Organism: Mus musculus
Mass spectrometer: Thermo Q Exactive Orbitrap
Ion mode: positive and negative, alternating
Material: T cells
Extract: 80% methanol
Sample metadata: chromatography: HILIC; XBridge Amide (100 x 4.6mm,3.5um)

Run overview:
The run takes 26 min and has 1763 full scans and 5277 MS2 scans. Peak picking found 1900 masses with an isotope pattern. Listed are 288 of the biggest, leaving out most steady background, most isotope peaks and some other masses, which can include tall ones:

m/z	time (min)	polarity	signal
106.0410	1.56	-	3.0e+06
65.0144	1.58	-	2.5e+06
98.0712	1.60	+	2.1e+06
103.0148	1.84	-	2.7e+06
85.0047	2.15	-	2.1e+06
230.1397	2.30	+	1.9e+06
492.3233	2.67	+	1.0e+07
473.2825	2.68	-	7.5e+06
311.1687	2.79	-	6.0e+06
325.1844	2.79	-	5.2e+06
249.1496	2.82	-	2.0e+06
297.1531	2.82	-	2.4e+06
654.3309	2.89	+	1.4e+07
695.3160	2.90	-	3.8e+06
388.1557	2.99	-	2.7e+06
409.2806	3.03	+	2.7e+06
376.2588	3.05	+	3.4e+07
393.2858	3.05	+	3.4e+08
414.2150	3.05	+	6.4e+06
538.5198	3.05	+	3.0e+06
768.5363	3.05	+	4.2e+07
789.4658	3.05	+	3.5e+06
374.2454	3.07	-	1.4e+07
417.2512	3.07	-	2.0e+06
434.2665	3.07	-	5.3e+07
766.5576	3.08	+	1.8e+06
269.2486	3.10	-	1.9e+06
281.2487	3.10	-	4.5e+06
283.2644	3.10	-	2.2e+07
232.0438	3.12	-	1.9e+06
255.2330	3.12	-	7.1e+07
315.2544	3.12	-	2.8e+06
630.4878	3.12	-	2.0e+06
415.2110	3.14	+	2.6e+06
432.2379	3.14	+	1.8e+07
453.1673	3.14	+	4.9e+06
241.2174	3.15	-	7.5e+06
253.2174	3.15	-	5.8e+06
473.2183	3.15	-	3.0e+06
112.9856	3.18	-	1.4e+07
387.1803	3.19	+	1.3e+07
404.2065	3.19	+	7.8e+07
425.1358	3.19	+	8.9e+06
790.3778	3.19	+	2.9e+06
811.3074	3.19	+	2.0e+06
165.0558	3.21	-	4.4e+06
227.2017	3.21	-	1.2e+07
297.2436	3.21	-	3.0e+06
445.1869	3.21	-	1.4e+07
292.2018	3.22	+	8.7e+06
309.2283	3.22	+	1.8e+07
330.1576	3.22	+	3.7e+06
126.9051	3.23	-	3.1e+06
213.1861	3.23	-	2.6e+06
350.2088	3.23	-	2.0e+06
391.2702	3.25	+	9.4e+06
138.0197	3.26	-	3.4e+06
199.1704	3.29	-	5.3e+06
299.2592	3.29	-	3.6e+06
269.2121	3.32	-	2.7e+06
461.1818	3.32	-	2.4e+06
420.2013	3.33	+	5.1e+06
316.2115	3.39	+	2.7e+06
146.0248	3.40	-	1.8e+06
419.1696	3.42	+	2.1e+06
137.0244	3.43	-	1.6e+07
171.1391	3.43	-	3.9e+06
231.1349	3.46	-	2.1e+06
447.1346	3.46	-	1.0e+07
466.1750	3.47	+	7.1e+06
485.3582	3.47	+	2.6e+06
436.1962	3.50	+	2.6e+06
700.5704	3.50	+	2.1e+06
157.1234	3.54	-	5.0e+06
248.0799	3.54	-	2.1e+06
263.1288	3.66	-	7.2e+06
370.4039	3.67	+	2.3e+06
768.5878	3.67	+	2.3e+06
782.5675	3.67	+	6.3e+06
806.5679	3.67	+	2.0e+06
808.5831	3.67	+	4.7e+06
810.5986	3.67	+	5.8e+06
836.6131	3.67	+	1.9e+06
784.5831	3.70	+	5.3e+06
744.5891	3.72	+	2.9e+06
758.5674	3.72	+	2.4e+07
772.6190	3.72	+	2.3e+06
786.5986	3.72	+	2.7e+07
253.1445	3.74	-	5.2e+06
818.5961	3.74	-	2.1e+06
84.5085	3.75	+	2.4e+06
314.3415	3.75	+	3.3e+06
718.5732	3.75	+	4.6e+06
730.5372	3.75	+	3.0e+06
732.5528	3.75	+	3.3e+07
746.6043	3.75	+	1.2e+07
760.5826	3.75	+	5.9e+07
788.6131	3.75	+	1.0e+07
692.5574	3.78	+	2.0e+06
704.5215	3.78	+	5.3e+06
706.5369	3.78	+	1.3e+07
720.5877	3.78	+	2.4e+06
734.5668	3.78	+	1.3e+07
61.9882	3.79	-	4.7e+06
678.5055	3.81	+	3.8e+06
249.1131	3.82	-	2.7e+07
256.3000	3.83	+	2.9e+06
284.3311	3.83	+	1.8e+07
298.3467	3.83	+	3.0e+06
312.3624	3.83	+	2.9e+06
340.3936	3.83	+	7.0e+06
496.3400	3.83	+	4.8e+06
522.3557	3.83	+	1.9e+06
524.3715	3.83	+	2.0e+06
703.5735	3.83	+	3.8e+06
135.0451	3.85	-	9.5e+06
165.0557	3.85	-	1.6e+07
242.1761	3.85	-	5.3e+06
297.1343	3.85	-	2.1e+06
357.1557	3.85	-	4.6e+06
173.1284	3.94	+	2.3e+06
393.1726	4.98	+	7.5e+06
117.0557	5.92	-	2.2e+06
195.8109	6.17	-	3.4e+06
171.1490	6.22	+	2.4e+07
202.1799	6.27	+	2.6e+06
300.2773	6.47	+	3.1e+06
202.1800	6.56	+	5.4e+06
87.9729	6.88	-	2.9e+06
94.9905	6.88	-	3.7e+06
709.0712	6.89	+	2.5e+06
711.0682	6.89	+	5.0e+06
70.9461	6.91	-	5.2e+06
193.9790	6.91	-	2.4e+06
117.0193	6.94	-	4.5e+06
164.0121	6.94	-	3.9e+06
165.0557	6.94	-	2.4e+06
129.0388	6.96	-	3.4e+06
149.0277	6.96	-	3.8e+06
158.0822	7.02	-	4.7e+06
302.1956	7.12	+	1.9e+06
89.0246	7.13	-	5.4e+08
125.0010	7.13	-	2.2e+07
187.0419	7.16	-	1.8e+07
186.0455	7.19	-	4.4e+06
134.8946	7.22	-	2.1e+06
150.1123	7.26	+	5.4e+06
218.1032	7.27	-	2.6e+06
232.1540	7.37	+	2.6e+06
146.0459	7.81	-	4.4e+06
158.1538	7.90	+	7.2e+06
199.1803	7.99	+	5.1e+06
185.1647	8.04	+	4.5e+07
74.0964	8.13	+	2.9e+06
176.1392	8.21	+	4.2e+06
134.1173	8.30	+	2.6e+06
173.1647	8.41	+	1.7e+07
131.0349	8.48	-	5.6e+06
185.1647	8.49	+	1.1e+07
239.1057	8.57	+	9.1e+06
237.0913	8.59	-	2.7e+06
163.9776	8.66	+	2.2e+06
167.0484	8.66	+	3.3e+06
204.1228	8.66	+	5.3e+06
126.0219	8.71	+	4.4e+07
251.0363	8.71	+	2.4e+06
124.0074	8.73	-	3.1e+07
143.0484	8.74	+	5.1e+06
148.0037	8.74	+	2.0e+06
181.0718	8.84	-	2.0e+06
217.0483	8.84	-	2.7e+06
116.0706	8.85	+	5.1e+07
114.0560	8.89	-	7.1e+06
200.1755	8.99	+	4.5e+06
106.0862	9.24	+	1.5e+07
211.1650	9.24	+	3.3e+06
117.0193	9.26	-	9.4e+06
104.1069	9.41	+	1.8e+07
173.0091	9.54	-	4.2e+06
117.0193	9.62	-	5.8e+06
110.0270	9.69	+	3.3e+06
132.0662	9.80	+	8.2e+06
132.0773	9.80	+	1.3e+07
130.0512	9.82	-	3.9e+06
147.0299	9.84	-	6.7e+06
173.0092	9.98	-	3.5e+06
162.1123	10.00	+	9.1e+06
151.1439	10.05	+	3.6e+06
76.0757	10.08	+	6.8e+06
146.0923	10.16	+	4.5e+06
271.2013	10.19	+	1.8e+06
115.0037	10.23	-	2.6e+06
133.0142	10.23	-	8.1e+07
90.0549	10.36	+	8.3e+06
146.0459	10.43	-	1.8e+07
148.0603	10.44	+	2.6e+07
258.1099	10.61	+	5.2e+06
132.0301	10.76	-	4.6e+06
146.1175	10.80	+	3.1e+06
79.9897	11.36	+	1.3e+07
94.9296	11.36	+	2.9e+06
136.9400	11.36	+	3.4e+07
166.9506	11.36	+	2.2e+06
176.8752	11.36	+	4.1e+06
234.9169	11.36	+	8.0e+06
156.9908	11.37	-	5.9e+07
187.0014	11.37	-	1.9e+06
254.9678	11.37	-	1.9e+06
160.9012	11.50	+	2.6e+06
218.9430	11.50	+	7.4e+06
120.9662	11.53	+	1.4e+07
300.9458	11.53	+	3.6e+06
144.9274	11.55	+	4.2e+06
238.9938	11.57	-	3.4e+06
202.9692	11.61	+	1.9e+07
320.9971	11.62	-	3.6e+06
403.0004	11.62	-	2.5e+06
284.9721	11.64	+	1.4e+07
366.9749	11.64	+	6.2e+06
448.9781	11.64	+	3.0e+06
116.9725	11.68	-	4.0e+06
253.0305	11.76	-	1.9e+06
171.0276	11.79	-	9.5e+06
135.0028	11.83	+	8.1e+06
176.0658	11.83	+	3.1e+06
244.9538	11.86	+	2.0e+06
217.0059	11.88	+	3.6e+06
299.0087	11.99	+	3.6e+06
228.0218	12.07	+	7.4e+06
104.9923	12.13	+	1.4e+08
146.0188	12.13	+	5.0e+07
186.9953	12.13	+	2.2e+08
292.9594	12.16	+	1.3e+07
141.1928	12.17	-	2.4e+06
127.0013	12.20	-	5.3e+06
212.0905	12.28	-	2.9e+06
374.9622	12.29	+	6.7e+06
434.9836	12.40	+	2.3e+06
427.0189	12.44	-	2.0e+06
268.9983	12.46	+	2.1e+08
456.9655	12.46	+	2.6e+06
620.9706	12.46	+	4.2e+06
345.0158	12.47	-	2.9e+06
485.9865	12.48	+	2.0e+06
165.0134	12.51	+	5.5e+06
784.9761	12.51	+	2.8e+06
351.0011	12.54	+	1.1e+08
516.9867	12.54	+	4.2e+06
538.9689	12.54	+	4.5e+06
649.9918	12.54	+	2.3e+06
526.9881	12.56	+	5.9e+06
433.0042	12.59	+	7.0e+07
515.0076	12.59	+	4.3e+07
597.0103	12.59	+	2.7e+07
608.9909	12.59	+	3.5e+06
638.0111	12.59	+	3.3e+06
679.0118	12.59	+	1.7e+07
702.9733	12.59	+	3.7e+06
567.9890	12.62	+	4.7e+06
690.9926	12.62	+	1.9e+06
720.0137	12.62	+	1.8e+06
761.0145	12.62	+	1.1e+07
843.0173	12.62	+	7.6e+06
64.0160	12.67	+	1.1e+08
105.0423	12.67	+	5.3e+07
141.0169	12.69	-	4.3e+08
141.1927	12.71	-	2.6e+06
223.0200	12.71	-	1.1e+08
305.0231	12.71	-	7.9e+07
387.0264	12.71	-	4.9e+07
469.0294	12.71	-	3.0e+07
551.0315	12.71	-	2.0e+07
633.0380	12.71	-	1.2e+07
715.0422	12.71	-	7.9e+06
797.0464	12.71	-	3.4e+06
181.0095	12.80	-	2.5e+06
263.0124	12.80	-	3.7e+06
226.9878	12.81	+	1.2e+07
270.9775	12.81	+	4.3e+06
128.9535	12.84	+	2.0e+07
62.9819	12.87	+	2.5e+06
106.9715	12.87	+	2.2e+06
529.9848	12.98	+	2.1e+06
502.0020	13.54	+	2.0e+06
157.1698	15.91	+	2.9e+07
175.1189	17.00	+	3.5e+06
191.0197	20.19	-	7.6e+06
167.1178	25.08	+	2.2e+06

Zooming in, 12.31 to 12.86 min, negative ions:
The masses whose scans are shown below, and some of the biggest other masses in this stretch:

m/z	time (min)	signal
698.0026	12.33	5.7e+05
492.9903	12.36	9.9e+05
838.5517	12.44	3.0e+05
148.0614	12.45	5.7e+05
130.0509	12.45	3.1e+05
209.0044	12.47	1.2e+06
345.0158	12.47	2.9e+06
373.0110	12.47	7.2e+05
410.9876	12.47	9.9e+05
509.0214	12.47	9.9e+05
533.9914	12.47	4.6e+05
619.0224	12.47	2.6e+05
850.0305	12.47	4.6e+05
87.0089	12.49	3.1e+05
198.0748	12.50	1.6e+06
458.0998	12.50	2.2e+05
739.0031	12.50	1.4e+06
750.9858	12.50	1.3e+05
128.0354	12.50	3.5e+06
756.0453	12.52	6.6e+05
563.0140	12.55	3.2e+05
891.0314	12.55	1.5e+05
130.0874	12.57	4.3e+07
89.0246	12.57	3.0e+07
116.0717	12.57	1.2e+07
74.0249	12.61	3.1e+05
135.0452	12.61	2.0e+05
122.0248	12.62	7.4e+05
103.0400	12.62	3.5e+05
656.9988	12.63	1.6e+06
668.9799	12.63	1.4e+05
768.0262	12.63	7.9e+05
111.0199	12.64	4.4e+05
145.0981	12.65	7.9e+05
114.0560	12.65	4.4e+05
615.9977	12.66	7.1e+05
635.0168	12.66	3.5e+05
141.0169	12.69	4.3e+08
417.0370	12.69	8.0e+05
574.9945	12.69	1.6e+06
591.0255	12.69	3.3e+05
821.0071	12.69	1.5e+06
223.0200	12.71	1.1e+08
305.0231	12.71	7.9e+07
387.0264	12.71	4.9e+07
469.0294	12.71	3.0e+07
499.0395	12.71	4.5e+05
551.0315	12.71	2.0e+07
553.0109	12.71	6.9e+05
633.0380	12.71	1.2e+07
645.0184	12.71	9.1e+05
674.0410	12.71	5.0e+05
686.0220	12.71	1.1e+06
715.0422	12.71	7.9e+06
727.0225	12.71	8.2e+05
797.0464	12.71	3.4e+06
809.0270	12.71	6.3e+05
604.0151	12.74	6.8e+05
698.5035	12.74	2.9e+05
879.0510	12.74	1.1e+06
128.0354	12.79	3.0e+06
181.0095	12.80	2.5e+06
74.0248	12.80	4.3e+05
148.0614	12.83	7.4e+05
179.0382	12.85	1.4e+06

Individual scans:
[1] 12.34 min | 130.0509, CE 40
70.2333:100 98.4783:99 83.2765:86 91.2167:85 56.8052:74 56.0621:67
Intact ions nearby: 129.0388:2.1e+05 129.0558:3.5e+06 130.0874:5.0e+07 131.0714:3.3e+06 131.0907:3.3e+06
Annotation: Ion formula C5H8NO3-; adduct and structure open. A better scan would help confirm this. The spectrum may be mixed.

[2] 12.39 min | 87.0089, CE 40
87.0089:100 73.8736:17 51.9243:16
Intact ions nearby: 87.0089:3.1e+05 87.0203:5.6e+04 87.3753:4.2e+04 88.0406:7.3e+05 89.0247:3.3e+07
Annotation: Likely inorganic or metal-containing ion. (p = 0.80)

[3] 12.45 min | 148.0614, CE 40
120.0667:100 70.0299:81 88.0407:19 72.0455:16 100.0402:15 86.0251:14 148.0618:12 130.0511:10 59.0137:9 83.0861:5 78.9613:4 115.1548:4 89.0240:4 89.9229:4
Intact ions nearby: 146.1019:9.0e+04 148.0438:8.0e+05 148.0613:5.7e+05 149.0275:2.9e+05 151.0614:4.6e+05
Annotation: Ion formula C5H10NO4-; adduct and structure open. (p = 1.00).
Annotated peaks: m/z 148.0618 C5H10NO4- precursor | m/z 130.0511 C5H8NO3- | m/z 120.0667 C4H10NO3- | m/z 100.0402 C4H6NO2- | m/z 89.0240 C3H5O3- | m/z 88.0407 C3H6NO2- | m/z 86.0251 C3H4NO2- | m/z 72.0455 C3H6NO- | m/z 70.0299 C3H4NO- | m/z 59.0137 C2H3O2-

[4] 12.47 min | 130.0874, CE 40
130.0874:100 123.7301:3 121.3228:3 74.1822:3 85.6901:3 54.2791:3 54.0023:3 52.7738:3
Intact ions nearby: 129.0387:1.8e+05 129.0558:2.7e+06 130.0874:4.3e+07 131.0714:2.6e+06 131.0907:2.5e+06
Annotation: Best ion formula, uncertain: C6H12NO2-. A better scan would help confirm this.

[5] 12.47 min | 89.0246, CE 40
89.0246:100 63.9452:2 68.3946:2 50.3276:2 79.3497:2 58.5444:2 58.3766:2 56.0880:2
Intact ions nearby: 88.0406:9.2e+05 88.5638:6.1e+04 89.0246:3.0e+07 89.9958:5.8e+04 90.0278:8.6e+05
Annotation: Ion formula C3H5O3-; adduct and structure open. May be an in-source fragment.

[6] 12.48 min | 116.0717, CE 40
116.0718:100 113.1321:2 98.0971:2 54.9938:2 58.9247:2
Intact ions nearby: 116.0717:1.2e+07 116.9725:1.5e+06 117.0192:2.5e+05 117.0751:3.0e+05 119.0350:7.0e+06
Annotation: Best ion formula, uncertain: C5H10NO2-.

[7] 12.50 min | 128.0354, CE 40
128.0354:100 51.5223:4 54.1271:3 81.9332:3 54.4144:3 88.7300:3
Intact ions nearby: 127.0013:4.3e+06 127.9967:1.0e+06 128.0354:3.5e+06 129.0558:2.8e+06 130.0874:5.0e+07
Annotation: Ion formula C5H6NO3-; adduct and structure open. A better scan would help confirm this.

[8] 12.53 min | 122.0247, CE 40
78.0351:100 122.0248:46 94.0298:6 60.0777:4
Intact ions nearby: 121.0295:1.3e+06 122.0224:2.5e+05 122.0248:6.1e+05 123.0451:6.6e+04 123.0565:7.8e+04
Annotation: C6H4NO2-; most likely C6H5NO2 as [M-H]-. No structure assigned. (p = 0.98).
Annotated peaks: m/z 122.0248 C6H4NO2- precursor | m/z 94.0298 C5H4NO- | m/z 78.0351 C5H4N-
Possible structures for C6H5NO2 [M-H]- (probability): 36% nicotinic acid, O=C(O)c1cccnc1 | 4% Isonicotinic acid, O=C(O)c1ccncc1 | 60% other

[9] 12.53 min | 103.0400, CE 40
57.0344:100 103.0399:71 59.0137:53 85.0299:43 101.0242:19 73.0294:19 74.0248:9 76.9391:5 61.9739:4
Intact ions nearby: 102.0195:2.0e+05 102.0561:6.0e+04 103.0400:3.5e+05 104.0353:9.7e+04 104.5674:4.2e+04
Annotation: Ion formula C4H7O3-; adduct and structure open. (p = 1.00).
Annotated peaks: m/z 103.0399 C4H7O3- precursor | m/z 85.0299 C4H5O2- | m/z 73.0294 C3H5O2- | m/z 59.0137 C2H3O2- | m/z 57.0344 C3H5O-

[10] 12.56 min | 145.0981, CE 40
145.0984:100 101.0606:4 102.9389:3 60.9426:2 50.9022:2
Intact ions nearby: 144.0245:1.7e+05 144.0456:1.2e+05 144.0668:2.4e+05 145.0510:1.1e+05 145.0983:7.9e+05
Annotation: C6H13N2O2-; most likely C6H14N2O2 as [M-H]-. No structure assigned.

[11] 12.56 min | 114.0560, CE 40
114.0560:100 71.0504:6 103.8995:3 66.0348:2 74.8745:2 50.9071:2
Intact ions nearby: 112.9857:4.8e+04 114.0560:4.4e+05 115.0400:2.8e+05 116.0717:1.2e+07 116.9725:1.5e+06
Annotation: C5H8NO2-; most likely C5H9NO2 as [M-H]-. No structure assigned. (p = 0.74).
Annotated peaks: m/z 114.0560 C5H8NO2- precursor | m/z 71.0504 C4H7O- | m/z 66.0348 C4H4N-

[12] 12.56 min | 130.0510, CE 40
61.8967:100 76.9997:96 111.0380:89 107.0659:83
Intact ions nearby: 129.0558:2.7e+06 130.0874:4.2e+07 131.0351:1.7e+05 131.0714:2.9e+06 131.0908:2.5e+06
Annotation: Best ion formula, uncertain: C5H8NO3-. The spectrum may be mixed.

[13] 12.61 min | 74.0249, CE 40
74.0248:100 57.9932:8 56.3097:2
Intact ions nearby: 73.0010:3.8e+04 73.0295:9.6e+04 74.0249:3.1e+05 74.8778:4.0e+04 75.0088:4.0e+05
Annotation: Tentatively Acetohydroxamic acid, CC(=O)NO (C2H5NO2, [M-H]-). (p = 0.69). Likely class: Carboxylic acids and derivatives. A better scan would help confirm this.
Annotated peaks: m/z 74.0248 C2H4NO2- precursor | m/z 57.9932 CNO2-
Possible structures for C2H5NO2 [M-H]- (probability): 69% Acetohydroxamic acid, CC(=O)NO | 31% other

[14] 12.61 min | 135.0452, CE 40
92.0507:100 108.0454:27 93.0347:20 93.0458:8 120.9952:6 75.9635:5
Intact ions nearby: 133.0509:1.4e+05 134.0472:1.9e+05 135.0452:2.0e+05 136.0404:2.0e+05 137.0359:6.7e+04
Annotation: Mass differences fit C2H2O to 93.0347. Small ions: 93.0458 C5H5N2-, 93.0347 C6H5O-.

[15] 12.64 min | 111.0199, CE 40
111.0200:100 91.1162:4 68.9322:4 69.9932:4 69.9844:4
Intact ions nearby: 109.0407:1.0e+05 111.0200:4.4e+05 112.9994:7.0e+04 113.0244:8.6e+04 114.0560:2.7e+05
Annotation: Ion formula C4H3N2O2-; adduct and structure open.

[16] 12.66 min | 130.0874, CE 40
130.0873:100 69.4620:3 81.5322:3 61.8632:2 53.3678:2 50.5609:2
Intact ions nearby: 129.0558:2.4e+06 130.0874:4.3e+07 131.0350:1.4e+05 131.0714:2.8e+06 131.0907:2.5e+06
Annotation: Ion formula C6H12NO2-; adduct and structure open. A better scan would help confirm this.

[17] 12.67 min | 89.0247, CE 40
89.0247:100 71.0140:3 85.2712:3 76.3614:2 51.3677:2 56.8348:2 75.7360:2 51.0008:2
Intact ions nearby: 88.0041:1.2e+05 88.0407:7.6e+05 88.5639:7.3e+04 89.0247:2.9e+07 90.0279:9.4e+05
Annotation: Ion formula C3H5O3-; adduct and structure open. May be an in-source fragment.

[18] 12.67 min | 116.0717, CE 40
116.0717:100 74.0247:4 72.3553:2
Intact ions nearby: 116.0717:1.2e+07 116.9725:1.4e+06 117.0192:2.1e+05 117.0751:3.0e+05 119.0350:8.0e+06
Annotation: Ion formula C5H10NO2-; adduct and structure open. A better scan would help confirm this. (p = 0.98).
Annotated peaks: m/z 116.0717 C5H10NO2- precursor | m/z 74.0247 C2H4NO2-

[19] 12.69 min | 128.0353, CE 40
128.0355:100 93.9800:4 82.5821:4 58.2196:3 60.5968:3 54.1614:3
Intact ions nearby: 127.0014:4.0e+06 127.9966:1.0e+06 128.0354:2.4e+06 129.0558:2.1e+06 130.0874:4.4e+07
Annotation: Ion formula C5H6NO3-; adduct and structure open. A better scan would help confirm this.

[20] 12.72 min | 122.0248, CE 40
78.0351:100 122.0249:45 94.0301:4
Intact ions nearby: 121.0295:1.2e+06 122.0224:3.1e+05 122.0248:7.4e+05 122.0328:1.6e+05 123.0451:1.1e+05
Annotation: C6H4NO2-; most likely C6H5NO2 as [M-H]-. No structure assigned. (p = 0.99). Likely class: Pyridines and derivatives.
Annotated peaks: m/z 122.0249 C6H4NO2- precursor | m/z 78.0351 C5H4N-
Possible structures for C6H5NO2 [M-H]- (probability): 18% nicotinic acid, O=C(O)c1cccnc1 | 10% Isonicotinic acid, O=C(O)c1ccncc1 | 72% other

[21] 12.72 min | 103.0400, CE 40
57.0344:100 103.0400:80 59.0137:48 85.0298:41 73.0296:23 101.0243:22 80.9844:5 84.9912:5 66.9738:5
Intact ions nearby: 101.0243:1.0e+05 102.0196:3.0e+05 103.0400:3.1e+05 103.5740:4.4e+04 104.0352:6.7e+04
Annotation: Ion formula C4H7O3-; adduct and structure open. (p = 1.00).
Annotated peaks: m/z 103.0400 C4H7O3- precursor | m/z 85.0298 C4H5O2- | m/z 73.0296 C3H5O2- | m/z 59.0137 C2H3O2- | m/z 57.0344 C3H5O-

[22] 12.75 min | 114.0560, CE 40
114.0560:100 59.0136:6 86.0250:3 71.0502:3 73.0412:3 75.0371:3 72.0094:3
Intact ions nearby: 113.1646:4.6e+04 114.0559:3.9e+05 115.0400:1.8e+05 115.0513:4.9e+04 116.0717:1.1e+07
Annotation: C5H8NO2-; most likely C5H9NO2 as [M-H]-. No structure assigned. (p = 0.98).
Annotated peaks: m/z 114.0560 C5H8NO2- precursor | m/z 86.0250 C3H4NO2- | m/z 72.0094 C2H2NO2- | m/z 71.0502 C4H7O- | m/z 59.0136 C2H3O2-
Possible structures for C5H9NO2 [M-H]- (probability): 18% Proline, O=C(O)C1CCCN1 | 9% 3-ethylaziridine-2-carboxylic acid, CCC1NC1C(=O)O | 3% N-Allylglycine, C=CCNCC(=O)O | 70% other

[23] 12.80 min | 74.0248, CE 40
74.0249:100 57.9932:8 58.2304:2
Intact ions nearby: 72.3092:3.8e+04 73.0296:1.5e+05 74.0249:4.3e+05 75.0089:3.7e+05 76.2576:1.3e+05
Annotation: Tentatively Acetohydroxamic acid, CC(=O)NO (C2H5NO2, [M-H]-). (p = 0.57). Likely class: Carboxylic acids and derivatives. A better scan would help confirm this.
Annotated peaks: m/z 74.0249 C2H4NO2- precursor | m/z 57.9932 CNO2-
Possible structures for C2H5NO2 [M-H]- (probability): 57% Acetohydroxamic acid, CC(=O)NO | 3% Glycine, NCC(=O)O | 40% other

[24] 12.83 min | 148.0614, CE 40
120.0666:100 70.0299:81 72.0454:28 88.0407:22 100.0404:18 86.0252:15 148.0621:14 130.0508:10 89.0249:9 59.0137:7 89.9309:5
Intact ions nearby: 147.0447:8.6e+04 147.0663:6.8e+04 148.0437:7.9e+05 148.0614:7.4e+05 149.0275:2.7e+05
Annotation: Ion formula C5H10NO4-; adduct and structure open. (p = 1.00).
Annotated peaks: m/z 148.0621 C5H10NO4- precursor | m/z 130.0508 C5H8NO3- | m/z 120.0666 C4H10NO3- | m/z 100.0404 C4H6NO2- | m/z 89.0249 C3H5O3- | m/z 88.0407 C3H6NO2- | m/z 86.0252 C3H4NO2- | m/z 72.0454 C3H6NO- | m/z 70.0299 C3H4NO- | m/z 59.0137 C2H3O2-

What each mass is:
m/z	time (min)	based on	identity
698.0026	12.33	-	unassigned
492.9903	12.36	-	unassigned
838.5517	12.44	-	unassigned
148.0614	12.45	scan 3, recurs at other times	C5H10NO4- (perhaps background, or a peak's tail)
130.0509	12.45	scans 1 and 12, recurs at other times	probably C5H8NO3- (the spectrum may be mixed) (perhaps background, or a peak's tail)
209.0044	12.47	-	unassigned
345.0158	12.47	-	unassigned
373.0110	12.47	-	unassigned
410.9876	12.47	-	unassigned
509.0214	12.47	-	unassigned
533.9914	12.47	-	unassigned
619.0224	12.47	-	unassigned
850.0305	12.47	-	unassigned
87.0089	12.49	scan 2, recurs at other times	probably an inorganic or metal-containing ion (perhaps background, or a peak's tail)
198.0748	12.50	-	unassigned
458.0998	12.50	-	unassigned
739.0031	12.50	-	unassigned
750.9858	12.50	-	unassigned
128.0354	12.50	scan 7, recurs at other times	probably C5H6NO3- (perhaps background, or a peak's tail)
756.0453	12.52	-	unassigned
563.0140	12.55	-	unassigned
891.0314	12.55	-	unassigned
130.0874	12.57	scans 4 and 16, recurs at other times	tentatively C6H12NO2- (perhaps background, or a peak's tail)
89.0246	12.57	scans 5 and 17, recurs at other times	probably C3H5O3- (perhaps background, or a peak's tail)
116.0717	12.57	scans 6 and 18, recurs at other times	tentatively C5H10NO2- (perhaps background, or a peak's tail)
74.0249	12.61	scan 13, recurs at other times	tentatively Acetohydroxamic acid, C2H5NO2 [M-H]- (perhaps background, or a peak's tail)
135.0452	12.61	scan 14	unassigned
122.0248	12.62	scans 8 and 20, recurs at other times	probably C6H5NO2 [M-H]- (perhaps background, or a peak's tail)
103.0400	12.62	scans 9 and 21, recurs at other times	C4H7O3- (perhaps background, or a peak's tail)
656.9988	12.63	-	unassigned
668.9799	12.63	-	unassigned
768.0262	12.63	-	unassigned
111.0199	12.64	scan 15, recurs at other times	probably C4H3N2O2- (perhaps background, or a peak's tail)
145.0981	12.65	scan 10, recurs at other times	probably C6H14N2O2 [M-H]- (perhaps background, or a peak's tail)
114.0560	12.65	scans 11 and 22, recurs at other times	probably C5H9NO2 [M-H]- (perhaps background, or a peak's tail)
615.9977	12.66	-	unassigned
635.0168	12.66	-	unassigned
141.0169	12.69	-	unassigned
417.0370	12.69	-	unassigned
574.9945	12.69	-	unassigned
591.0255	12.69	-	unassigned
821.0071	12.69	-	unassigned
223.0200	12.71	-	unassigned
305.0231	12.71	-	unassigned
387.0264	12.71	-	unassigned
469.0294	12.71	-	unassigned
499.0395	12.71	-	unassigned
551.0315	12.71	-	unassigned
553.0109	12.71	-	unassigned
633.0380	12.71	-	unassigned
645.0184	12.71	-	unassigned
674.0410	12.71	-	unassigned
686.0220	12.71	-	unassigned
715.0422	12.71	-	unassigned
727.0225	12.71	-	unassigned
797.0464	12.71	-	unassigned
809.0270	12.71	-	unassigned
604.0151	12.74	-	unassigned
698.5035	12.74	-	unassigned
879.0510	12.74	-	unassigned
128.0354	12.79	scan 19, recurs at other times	probably C5H6NO3- (perhaps background, or a peak's tail)
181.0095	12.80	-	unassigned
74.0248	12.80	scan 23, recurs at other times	tentatively Acetohydroxamic acid, C2H5NO2 [M-H]- (perhaps background, or a peak's tail)
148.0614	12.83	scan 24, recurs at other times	C5H10NO4- (perhaps background, or a peak's tail)
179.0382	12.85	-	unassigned